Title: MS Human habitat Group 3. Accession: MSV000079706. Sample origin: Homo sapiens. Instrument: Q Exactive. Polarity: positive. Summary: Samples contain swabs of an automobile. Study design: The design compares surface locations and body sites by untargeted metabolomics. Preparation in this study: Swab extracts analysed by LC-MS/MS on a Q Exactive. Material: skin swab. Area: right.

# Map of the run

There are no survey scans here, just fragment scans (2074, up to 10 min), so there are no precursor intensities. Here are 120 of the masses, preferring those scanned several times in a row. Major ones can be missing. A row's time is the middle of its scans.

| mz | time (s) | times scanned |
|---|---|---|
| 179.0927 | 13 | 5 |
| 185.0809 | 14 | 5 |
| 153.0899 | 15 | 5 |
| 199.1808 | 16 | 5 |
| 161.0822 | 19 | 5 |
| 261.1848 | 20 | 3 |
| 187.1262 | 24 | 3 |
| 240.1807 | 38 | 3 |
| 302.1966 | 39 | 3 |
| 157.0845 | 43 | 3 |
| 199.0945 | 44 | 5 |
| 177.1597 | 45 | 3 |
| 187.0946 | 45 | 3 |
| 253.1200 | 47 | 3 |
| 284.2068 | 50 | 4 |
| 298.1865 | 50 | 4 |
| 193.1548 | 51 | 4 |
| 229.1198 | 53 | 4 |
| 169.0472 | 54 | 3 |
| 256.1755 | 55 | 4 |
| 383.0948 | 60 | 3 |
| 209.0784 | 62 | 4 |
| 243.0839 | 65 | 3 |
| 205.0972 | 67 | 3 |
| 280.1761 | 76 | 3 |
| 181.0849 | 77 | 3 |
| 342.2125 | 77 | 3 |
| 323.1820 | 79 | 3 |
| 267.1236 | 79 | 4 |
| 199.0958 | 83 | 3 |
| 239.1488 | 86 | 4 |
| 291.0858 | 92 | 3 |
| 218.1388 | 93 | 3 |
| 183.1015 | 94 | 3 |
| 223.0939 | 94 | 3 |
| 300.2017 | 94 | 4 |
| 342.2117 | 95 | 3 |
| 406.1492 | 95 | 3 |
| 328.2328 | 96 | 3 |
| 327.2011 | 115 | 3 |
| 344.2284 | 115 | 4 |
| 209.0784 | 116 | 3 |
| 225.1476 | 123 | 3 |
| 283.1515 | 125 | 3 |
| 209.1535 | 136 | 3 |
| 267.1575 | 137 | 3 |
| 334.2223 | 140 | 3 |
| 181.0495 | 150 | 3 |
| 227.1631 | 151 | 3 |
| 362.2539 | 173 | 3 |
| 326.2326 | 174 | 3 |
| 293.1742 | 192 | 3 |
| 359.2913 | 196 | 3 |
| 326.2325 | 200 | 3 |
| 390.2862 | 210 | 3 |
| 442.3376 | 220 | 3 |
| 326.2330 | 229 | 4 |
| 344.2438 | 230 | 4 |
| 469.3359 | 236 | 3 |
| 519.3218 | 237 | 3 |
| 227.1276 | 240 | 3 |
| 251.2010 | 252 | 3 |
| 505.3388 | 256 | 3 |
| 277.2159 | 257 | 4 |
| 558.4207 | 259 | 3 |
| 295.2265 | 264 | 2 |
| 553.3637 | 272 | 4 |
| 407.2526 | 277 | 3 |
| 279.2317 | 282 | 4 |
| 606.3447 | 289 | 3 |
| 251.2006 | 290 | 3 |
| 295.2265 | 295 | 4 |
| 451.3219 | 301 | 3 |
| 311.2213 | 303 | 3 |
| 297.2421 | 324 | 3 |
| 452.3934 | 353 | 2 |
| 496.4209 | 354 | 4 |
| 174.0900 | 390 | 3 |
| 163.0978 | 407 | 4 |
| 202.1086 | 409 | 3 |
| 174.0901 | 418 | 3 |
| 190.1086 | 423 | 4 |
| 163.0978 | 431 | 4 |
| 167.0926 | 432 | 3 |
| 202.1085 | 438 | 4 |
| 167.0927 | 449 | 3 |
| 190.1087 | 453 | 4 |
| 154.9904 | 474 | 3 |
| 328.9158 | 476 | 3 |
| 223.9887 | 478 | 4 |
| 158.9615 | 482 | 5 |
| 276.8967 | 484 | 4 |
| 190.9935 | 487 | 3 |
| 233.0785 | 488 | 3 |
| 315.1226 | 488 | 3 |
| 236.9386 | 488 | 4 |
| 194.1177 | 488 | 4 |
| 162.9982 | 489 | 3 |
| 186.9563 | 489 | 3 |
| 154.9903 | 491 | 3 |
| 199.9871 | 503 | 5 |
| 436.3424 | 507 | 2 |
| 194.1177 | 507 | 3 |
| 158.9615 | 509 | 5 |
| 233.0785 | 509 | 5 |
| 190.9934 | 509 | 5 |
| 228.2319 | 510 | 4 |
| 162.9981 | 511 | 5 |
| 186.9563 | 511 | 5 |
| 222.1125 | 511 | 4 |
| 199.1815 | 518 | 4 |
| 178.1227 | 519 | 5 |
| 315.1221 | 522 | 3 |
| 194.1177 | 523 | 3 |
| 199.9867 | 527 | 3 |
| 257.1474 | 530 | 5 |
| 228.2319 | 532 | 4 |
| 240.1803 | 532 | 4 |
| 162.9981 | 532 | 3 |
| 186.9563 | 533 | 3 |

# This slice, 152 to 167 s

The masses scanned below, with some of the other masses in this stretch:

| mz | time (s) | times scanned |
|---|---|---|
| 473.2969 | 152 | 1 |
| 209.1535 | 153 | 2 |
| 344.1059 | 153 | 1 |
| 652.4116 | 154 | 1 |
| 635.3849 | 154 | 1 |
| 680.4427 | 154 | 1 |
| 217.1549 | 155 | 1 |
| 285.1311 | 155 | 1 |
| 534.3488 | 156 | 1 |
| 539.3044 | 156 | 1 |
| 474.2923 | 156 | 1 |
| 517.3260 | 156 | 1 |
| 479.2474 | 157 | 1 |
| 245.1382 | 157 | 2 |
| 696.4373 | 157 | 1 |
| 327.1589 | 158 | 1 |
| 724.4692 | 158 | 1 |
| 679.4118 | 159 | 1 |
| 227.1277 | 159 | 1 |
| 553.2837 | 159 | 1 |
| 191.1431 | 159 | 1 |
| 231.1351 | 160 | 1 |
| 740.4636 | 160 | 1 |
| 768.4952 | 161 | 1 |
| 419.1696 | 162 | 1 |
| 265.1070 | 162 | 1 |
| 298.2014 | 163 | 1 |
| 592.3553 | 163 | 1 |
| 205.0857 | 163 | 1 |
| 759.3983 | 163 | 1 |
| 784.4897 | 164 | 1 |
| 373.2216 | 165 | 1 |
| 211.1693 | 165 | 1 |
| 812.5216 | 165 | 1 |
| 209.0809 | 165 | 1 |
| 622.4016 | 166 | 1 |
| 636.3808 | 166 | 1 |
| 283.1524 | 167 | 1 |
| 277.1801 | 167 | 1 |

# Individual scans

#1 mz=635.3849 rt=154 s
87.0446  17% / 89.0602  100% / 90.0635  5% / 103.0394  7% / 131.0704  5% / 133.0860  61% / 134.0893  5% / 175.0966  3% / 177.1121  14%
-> [M+H]+ of C28H58O15, probably HO-PEG14-OH, OCCOCCOCCOCCOCCOCCOCCOCCOCCOCCOCCOCCOCCOCCO. Likely class: Organooxygen compounds.
Structure candidates for C28H58O15 [M+H]+, most likely first: HO-PEG14-OH, OCCOCCOCCOCCOCCOCCOCCOCCOCCOCCOCCOCCOCCOCCO, p=83%; something else, p=17%
Assigned peaks: 87.0446 C4H7O2+; 89.0602 C4H9O2+ from *CCOCCO; 103.0394 C4H7O3+; 131.0704 C6H11O3+; 177.1121 C8H17O4+ from *CCOCCOCCOCCO

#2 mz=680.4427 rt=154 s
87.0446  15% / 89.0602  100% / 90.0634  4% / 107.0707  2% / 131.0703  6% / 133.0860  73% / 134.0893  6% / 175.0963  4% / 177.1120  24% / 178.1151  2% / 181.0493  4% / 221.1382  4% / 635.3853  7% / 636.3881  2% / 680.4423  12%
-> Likely formula C30H62O15 ([M+NH4]+, ion C30H66NO15+).
Structure candidates for C30H62O15 [M+NH4]+, most likely first: CCOCCOCCOCCOCCOCCOCCOCCOCCOCCOCCOCCOCCOCCOCCO, p=43%; OCCOCCOCCOCCOCCOCCOCCCCOCCOCCOCCOCCOCCOCCOCCO, p=17%; something else, p=40%
Assigned peaks: 87.0446 C4H7O2+; 89.0602 C4H9O2+; 131.0703 C6H11O3+; 177.1120 C8H17O4+; 221.1382 C10H21O5+; 635.3853 C28H59O15+ (loss of C2H7N); 680.4423 precursor

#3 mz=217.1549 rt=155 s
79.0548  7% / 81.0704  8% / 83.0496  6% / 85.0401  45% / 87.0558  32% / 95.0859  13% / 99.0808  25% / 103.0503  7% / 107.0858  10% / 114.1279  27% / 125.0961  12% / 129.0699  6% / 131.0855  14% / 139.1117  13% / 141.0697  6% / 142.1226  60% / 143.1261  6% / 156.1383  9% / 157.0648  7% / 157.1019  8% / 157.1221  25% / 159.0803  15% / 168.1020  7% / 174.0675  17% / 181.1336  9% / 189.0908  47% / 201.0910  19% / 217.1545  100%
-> Best ion formula, uncertain: C10H21N2O3+.
Assigned peaks: 79.0548 C6H7+; 81.0704 C6H9+; 83.0496 C5H7O+; 85.0401 C3H5N2O+; 87.0558 C3H7N2O+; 95.0859 C7H11+; 99.0808 C6H11O+; 103.0503 C3H7N2O2+; 107.0858 C8H11+; 114.1279 C7H16N+; 125.0961 C8H13O+ (loss of C2H8N2O2); 139.1117 C9H15O+ (loss of CH6N2O2); 142.1226 C8H16NO+ (loss of C2H5NO2); 156.1383 C9H18NO+ (loss of CH3NO2); 157.1221 C9H17O2+ (loss of CH4N2O); 168.1020 C9H14NO2+; 181.1336 C10H17N2O+ (loss of 2 H2O); 217.1545 precursor

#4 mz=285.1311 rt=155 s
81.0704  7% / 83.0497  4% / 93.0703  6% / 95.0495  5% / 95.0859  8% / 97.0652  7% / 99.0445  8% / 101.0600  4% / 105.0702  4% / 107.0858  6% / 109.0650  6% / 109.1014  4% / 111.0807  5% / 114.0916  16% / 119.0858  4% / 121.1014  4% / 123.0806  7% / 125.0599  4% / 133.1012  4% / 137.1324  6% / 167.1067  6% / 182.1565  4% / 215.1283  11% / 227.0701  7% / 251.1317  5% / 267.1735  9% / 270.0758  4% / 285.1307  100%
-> Low-mass fragments fit 123.0806 C8H11O+, 121.1014 C9H13+, 119.0858 C9H11+, 114.0916 C6H12NO+, 111.0807 C7H11O+, 109.1014 C8H13+, 109.0650 C7H9O+, 107.0858 C8H11+, 105.0702 C8H9+, 101.0600 C5H9O2+, 99.0445 C5H7O2+, 97.0652 C6H9O+, 95.0859 C7H11+, 95.0495 C6H7O+, 93.0703 C7H9+, 83.0497 C5H7O+, 81.0704 C6H9+.

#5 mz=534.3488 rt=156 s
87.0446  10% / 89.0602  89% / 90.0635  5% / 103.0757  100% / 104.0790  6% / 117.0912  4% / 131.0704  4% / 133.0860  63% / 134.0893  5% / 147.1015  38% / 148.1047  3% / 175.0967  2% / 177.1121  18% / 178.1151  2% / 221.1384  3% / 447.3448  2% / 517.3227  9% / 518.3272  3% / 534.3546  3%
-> [M+NH4]+ of C23H48O12, probably COCCOCCOCCOCCOCCOCCOCCOCCOCCOCCOCCO. Likely class: Organooxygen compounds.
Structure candidates for C23H48O12 [M+NH4]+, most likely first: COCCOCCOCCOCCOCCOCCOCCOCCOCCOCCOCCO, p=77%; something else, p=23%
Assigned peaks: 87.0446 C4H7O2+; 89.0602 C4H9O2+; 103.0757 C5H11O2+ from *CCOCCOC; 117.0912 C6H13O2+; 147.1015 C7H15O3+ from *CCOCCOCCOC; 177.1121 C8H17O4+; 517.3227 C23H49O12+ (loss of NH3); 534.3546 precursor

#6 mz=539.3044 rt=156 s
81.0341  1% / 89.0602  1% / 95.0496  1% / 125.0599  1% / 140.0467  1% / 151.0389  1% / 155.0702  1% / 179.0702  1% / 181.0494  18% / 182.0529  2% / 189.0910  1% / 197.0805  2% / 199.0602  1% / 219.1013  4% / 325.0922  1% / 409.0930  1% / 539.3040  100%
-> Comes out with scan 5, and the two masses fit one molecule, C23H48O12, as [M+NH4]+ there and [M+Na]+ here. Tentatively COCCOCCOCCOCCOCCOCCOCCOCCOCCOCCOCCO (C23H48O12, [M+Na]+). Likely class: Organooxygen compounds. Another ion of the same compound would help confirm this.
Assigned peaks: 125.0599 C7H9O2+; 151.0389 C8H7O3+; 155.0702 C8H11O3+; 181.0494 C9H9O4+; 197.0805 C10H13O4+; 199.0602 C9H11O5+; 219.1013 C13H15O3+; 539.3040 precursor

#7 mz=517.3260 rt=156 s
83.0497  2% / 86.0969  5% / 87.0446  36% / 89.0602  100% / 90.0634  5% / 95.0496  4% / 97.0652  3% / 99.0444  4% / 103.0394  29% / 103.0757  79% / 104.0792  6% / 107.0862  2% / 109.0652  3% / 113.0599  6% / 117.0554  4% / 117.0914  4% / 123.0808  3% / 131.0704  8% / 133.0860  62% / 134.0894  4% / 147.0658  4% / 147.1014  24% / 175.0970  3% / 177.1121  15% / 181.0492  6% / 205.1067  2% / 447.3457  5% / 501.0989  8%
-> Candidate ion formulas, none certain: C29H45N2O6+ 0.26. Low-mass fragments fit 113.0599 C6H9O2+, 103.0757 C5H11O2+, 103.0394 C4H7O3+, 89.0602 C4H9O2+, 87.0446 C4H7O2+.

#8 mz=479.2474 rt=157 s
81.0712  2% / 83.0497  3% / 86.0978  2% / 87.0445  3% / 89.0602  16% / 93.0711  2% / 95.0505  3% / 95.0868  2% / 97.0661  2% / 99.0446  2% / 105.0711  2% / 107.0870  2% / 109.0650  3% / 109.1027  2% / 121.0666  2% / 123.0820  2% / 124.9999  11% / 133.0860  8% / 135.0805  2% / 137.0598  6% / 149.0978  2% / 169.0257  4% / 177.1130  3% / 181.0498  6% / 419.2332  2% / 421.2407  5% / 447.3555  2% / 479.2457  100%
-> Low-mass fragments fit 109.0650 C7H9O+, 99.0446 C5H7O2+, 89.0602 C4H9O2+, 87.0445 C4H7O2+, 83.0497 C5H7O+.

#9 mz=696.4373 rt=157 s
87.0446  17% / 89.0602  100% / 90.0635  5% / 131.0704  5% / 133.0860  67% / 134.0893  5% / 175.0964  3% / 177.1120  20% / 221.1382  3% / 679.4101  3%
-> [M+NH4]+ of C30H62O16, probably HO-PEG15-OH, OCCOCCOCCOCCOCCOCCOCCOCCOCCOCCOCCOCCOCCOCCOCCO.
Structure candidates for C30H62O16 [M+NH4]+, most likely first: HO-PEG15-OH, OCCOCCOCCOCCOCCOCCOCCOCCOCCOCCOCCOCCOCCOCCOCCO, p=89%; something else, p=11%
Assigned peaks: 87.0446 C4H7O2+; 89.0602 C4H9O2+ from *CCOCCO; 131.0704 C6H11O3+; 177.1120 C8H17O4+ from *CCOCCOCCOCCO

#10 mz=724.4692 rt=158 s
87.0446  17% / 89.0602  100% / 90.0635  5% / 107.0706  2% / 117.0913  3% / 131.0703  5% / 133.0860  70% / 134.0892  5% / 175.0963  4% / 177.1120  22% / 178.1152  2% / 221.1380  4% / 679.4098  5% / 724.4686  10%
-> Best ion formula, uncertain: C32H70NO16+.
Structure candidates for C32H66O16 [M+NH4]+, most likely first: OCCOCCOCCOCCOCCOCCOCCOCCCCOCCOCCOCCOCCOCCOCCOCCO (in silico), p=11%; CCOCCOCCOCCOCCOCCOCCOCCOCCOCCOCCOCCOCCOCCOCCOCCO, p=4%; something else, p=85%
Assigned peaks: 87.0446 C4H7O2+; 89.0602 C4H9O2+; 131.0703 C6H11O3+; 177.1120 C8H17O4+; 679.4098 C30H63O16+ (loss of C2H7N); 724.4686 precursor

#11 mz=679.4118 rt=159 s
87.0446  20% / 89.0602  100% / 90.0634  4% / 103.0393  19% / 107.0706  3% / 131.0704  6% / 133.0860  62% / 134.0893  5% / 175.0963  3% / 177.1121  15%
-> Elutes with scan 9, and together they fit one molecule, C30H62O16, as [M+NH4]+ there and [M+H]+ here. [M+H]+ of C30H62O16, probably HO-PEG15-OH, OCCOCCOCCOCCOCCOCCOCCOCCOCCOCCOCCOCCOCCOCCOCCO.
Structure candidates for C30H62O16 [M+H]+, most likely first: HO-PEG15-OH, OCCOCCOCCOCCOCCOCCOCCOCCOCCOCCOCCOCCOCCOCCOCCO, p=86%; something else, p=14%
Assigned peaks: 87.0446 C4H7O2+; 89.0602 C4H9O2+ from *CCOCCO; 103.0393 C4H7O3+; 131.0704 C6H11O3+; 177.1121 C8H17O4+ from *CCOCCOCCOCCO

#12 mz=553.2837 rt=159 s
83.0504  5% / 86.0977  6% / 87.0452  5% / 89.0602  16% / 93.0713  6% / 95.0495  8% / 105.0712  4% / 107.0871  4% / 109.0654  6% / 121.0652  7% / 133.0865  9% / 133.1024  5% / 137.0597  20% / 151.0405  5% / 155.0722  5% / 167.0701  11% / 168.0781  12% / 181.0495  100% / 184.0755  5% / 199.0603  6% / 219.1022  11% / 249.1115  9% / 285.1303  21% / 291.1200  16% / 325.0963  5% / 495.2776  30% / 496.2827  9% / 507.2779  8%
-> Likely formula C23H46O13 ([M+Na]+, ion C23H46NaO13+). Another ion of the same compound would help confirm this.
Assigned peaks: 87.0452 C4H7O2+; 89.0602 C4H9O2+; 95.0495 C6H7O+; 109.0654 C7H9O+; 121.0652 C8H9O+; 137.0597 C8H9O2+; 167.0701 C9H11O3+; 168.0781 C9H12O3+•; 181.0495 C9H9O4+; 199.0603 C9H11O5+; 219.1022 C13H15O3+; 285.1303 C12H22NaO6+; 495.2776 C21H44NaO11+ (loss of C2H2O2); 507.2779 C22H44NaO11+ (loss of CH2O2)

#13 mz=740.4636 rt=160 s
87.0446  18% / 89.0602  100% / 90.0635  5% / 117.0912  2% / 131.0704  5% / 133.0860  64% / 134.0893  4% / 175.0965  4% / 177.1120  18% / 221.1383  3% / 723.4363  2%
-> [M+NH4]+ of C32H66O17, probably HO-PEG16-OH, OCCOCCOCCOCCOCCOCCOCCOCCOCCOCCOCCOCCOCCOCCOCCOCCO. Likely class: Organooxygen compounds.
Structure candidates for C32H66O17 [M+NH4]+, most likely first: HO-PEG16-OH, OCCOCCOCCOCCOCCOCCOCCOCCOCCOCCOCCOCCOCCOCCOCCOCCO, p=84%; something else, p=16%
Assigned peaks: 87.0446 C4H7O2+; 89.0602 C4H9O2+ from *CCOCCO; 131.0704 C6H11O3+; 177.1120 C8H17O4+ from *CCOCCOCCOCCO

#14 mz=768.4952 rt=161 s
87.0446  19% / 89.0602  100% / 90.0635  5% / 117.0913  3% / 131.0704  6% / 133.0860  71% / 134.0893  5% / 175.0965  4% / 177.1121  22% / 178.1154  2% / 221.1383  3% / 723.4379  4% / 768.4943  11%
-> Likely formula C34H70O17 ([M+NH4]+, ion C34H74NO17+).
Structure candidates for C34H70O17 [M+NH4]+, most likely first: CCC(CO)(COCCOCCOCCOCCOCCOCCOCCO)COCCOCCOCCOCCOCCOCCOCCO (in silico), p=7%; CCC(COCCOCCOCCOCCO)(COCCOCCOCCOCCOCCO)COCCOCCOCCOCCOCCO (in silico), p=4%; something else, p=89%
Assigned peaks: 87.0446 C4H7O2+; 89.0602 C4H9O2+; 131.0704 C6H11O3+; 175.0965 C8H15O4+; 177.1121 C8H17O4+; 723.4379 C32H67O17+ (loss of C2H7N); 768.4943 precursor

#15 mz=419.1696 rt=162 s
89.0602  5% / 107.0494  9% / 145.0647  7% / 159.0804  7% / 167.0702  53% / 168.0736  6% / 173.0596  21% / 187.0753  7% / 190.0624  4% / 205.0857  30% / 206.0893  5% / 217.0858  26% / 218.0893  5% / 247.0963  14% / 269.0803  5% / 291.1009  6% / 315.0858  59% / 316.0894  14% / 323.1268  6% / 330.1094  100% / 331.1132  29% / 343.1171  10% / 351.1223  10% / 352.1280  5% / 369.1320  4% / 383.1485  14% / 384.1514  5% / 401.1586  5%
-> [M+H]+ of C22H26O8; probably syringaresinol, COc1cc(C2OCC3C(c4cc(OC)c(O)c(OC)c4)OCC23)cc(OC)c1O or a near isomer.
Structure candidates for C22H26O8 [M+H]+, most likely first: syringaresinol, COc1cc(C2OCC3C(c4cc(OC)c(O)c(OC)c4)OCC23)cc(OC)c1O, p=44%; something else, p=56%
Assigned peaks: 89.0602 C4H9O2+; 107.0494 C7H7O+; 145.0647 C10H9O+; 159.0804 C11H11O+; 167.0702 C9H11O3+; 173.0596 C11H9O2+; 187.0753 C12H11O2+; 205.0857 C12H13O3+; 217.0858 C13H13O3+; 247.0963 C14H15O4+; 269.0803 C16H13O4+; 291.1009 C19H15O3+; 315.0858 C17H15O6+; 330.1094 C18H18O6+•; 343.1171 C19H19O6+ (loss of C3H8O2); 351.1223 C21H19O5+; 383.1485 C22H23O6+ (loss of 2 H2O); 401.1586 C22H25O7+ (loss of H2O)

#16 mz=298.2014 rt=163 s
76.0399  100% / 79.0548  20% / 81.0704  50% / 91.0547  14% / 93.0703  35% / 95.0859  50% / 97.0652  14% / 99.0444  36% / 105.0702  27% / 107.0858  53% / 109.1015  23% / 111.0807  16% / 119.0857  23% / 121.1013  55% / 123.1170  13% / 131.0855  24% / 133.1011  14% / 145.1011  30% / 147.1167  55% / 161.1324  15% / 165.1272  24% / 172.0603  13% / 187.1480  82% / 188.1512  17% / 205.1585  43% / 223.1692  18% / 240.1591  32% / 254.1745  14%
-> Tentatively the lipid FA 14:2;O amide of glycine (C16H27NO4, [M+H]+).
Assigned peaks: 76.0399 C2H6NO2+; 79.0548 C6H7+; 81.0704 C6H9+; 91.0547 C7H7+; 93.0703 C7H9+; 95.0859 C7H11+; 97.0652 C6H9O+; 99.0444 C5H7O2+; 105.0702 C8H9+; 107.0858 C8H11+; 109.1015 C8H13+; 111.0807 C7H11O+; 119.0857 C9H11+; 121.1013 C9H13+; 123.1170 C9H15+; 131.0855 C10H11+; 145.1011 C11H13+; 147.1167 C11H15+; 161.1324 C12H17+; 165.1272 C11H17O+; 172.0603 C7H10NO4+; 187.1480 C14H19+; 205.1585 C14H21O+ (loss of C2H7NO3); 223.1692 C14H23O2+ (loss of C2H5NO2); 240.1591 C13H22NO3+ (loss of C3H6O); 254.1745 C14H24NO3+ (loss of C2H4O)

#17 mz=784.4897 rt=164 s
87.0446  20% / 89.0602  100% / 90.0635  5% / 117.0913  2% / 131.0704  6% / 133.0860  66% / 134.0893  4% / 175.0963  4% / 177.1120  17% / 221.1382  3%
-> [M+NH4]+ of C34H70O18, probably HO-PEG17-OH, OCCOCCOCCOCCOCCOCCOCCOCCOCCOCCOCCOCCOCCOCCOCCOCCOCCO.
Structure candidates for C34H70O18 [M+NH4]+, most likely first: HO-PEG17-OH, OCCOCCOCCOCCOCCOCCOCCOCCOCCOCCOCCOCCOCCOCCOCCOCCOCCO, p=87%; something else, p=13%
Assigned peaks: 87.0446 C4H7O2+; 89.0602 C4H9O2+ from *CCOCCO; 131.0704 C6H11O3+; 177.1120 C8H17O4+ from *CCOCCOCCOCCO

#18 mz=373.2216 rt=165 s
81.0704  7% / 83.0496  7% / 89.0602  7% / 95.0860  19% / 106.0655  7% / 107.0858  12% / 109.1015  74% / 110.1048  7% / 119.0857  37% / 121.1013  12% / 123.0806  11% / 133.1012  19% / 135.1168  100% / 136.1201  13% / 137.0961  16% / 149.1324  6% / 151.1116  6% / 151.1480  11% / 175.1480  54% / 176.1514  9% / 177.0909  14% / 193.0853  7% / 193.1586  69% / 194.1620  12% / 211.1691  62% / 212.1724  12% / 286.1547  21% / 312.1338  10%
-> Likely formula C19H32O7 ([M+H]+, ion C19H33O7+).
Structure candidates for C19H32O7 [M+H]+, most likely first: CC1=CC(=O)CC(C)(C)C1CCC(C)OC1OC(CO)C(O)C(O)C1O, p=12%; something else, p=88%
Assigned peaks: 81.0704 C6H9+; 83.0496 C5H7O+; 89.0602 C4H9O2+; 95.0860 C7H11+; 107.0858 C8H11+; 109.1015 C8H13+; 119.0857 C9H11+; 121.1013 C9H13+; 123.0806 C8H11O+; 135.1168 C10H15+; 137.0961 C9H13O+; 149.1324 C11H17+; 151.1116 C10H15O+; 151.1480 C11H19+; 175.1480 C13H19+; 177.0909 C11H13O2+; 193.1586 C13H21O+; 211.1691 C13H23O2+

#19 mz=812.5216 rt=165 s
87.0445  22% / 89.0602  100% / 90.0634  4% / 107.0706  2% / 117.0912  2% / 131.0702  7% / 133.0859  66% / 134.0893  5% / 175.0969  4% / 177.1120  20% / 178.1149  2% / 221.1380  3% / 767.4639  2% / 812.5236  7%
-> Likely formula C36H74O18 ([M+NH4]+, ion C36H78NO18+).
Assigned peaks: 87.0445 C4H7O2+; 89.0602 C4H9O2+; 131.0702 C6H11O3+; 177.1120 C8H17O4+; 812.5236 precursor

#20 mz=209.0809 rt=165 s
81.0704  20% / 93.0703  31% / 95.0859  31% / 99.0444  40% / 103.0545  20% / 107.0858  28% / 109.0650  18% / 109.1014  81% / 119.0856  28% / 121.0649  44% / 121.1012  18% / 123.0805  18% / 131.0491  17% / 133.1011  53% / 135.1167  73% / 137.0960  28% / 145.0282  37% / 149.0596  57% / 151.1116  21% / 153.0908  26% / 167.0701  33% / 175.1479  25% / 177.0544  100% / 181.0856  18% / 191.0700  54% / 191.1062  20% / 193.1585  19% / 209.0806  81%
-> Tentatively Sinapaldehyde, COc1cc(C=CC=O)cc(OC)c1O (C11H12O4, [M+H]+).
Structure candidates for C11H12O4 [M+H]+, most likely first: Sinapaldehyde, COc1cc(C=CC=O)cc(OC)c1O, p=53%; something else, p=47%
Assigned peaks: 81.0704 C6H9+; 93.0703 C7H9+; 95.0859 C7H11+; 99.0444 C5H7O2+; 103.0545 C8H7+; 107.0858 C8H11+; 109.0650 C7H9O+; 109.1014 C8H13+ (loss of C3O4); 119.0856 C9H11+ (loss of C2H2O4); 121.0649 C8H9O+ (loss of C3H4O3); 121.1012 C9H13+ (loss of C2O4); 123.0805 C8H11O+ (loss of C3H2O3); 131.0491 C9H7O+ (loss of C2H6O3); 137.0960 C9H13O+ (loss of C2O3); 145.0282 C9H5O2+; 149.0596 C9H9O2+ (loss of C2H4O2); 153.0908 C9H13O2+ (loss of C2O2); 167.0701 C9H11O3+ (loss of C2H2O); 177.0544 C10H9O3+ (loss of CH4O); 181.0856 C10H13O3+ (loss of CO); 191.0700 C11H11O3+ (loss of H2O); 209.0806 precursor

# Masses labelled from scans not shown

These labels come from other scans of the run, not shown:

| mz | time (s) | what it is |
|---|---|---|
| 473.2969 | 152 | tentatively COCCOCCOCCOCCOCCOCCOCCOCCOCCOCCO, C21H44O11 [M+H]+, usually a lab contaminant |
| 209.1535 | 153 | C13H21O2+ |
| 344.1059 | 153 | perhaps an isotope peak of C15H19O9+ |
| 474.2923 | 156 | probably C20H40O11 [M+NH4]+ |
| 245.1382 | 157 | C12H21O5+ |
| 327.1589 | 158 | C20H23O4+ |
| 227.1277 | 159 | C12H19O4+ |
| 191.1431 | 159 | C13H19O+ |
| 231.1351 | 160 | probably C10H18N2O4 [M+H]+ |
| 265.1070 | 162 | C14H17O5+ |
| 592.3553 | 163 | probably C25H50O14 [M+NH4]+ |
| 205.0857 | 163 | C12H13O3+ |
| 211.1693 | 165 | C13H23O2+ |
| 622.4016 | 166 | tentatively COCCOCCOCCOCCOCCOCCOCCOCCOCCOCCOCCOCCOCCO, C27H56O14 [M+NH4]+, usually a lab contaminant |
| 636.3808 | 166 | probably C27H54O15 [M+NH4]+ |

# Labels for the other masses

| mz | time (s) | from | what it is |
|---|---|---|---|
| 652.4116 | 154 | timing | probably [M+NH4]+ of the molecule that gives 635.3849 (likely HO-PEG14-OH), usually a lab contaminant |
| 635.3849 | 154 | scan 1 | likely HO-PEG14-OH, C28H58O15 [M+H]+, usually a lab contaminant |
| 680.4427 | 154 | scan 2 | probably C30H62O15 [M+NH4]+, in a PEG-type series, so probably a contaminant |
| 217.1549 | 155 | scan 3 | tentatively C10H21N2O3+ |
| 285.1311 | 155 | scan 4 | unknown |
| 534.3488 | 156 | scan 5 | likely COCCOCCOCCOCCOCCOCCOCCOCCOCCOCCOCCO, C23H48O12 [M+NH4]+, usually a lab contaminant |
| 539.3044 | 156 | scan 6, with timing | probably [M+Na]+ of the molecule that gives 534.3488 (likely COCCOCCOCCOCCOCCOCCOCCOCCOCCOCCOCCO), usually a lab contaminant |
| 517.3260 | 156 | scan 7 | unknown |
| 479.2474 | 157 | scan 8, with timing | probably [M+Na]+ of the molecule that gives 474.2923 (C20H40O11) |
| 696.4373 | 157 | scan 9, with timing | probably [M+NH4]+ of the molecule that gives 679.4118 (likely HO-PEG15-OH), usually a lab contaminant |
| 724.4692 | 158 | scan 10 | tentatively C32H70NO16+, in a PEG-type series, so probably a contaminant |
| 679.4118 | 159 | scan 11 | likely HO-PEG15-OH, C30H62O16 [M+H]+, usually a lab contaminant |
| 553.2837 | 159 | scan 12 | probably C23H46O13 [M+Na]+ |
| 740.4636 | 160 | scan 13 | likely HO-PEG16-OH, C32H66O17 [M+NH4]+, usually a lab contaminant |
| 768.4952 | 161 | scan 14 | probably C34H70O17 [M+NH4]+, in a PEG-type series, so probably a contaminant |
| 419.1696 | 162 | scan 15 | likely syringaresinol or an isomer, C22H26O8 [M+H]+ |
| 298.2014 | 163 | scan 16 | tentatively FA 14:2;O amide of glycine, C16H27NO4 [M+H]+ |
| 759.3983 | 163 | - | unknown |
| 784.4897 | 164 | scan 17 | likely HO-PEG17-OH, C34H70O18 [M+NH4]+, usually a lab contaminant |
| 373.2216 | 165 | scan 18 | probably C19H32O7 [M+H]+ |
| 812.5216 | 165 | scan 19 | probably C36H74O18 [M+NH4]+, in a PEG-type series, so probably a contaminant |
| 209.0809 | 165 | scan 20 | tentatively Sinapaldehyde, C11H12O4 [M+H]+ |
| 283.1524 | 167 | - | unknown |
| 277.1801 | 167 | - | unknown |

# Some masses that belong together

- At 154 s, 2 masses probably come from one molecule, likely HO-PEG14-OH (C28H58O15), usually a lab contaminant: 635.3849 [M+H]+ and 652.4116 [M+NH4]+.
- At 156 s, 2 masses probably come from one molecule, likely COCCOCCOCCOCCOCCOCCOCCOCCOCCOCCOCCO (C23H48O12), usually a lab contaminant: 534.3488 [M+NH4]+ and 539.3044 [M+Na]+.
- At 156 s, 2 masses probably come from one molecule, C20H40O11: 474.2923 [M+NH4]+ and 479.2474 [M+Na]+.
- At 159 s, 2 masses probably come from one molecule, likely HO-PEG15-OH (C30H62O16), usually a lab contaminant: 679.4118 [M+H]+ and 696.4373 [M+NH4]+.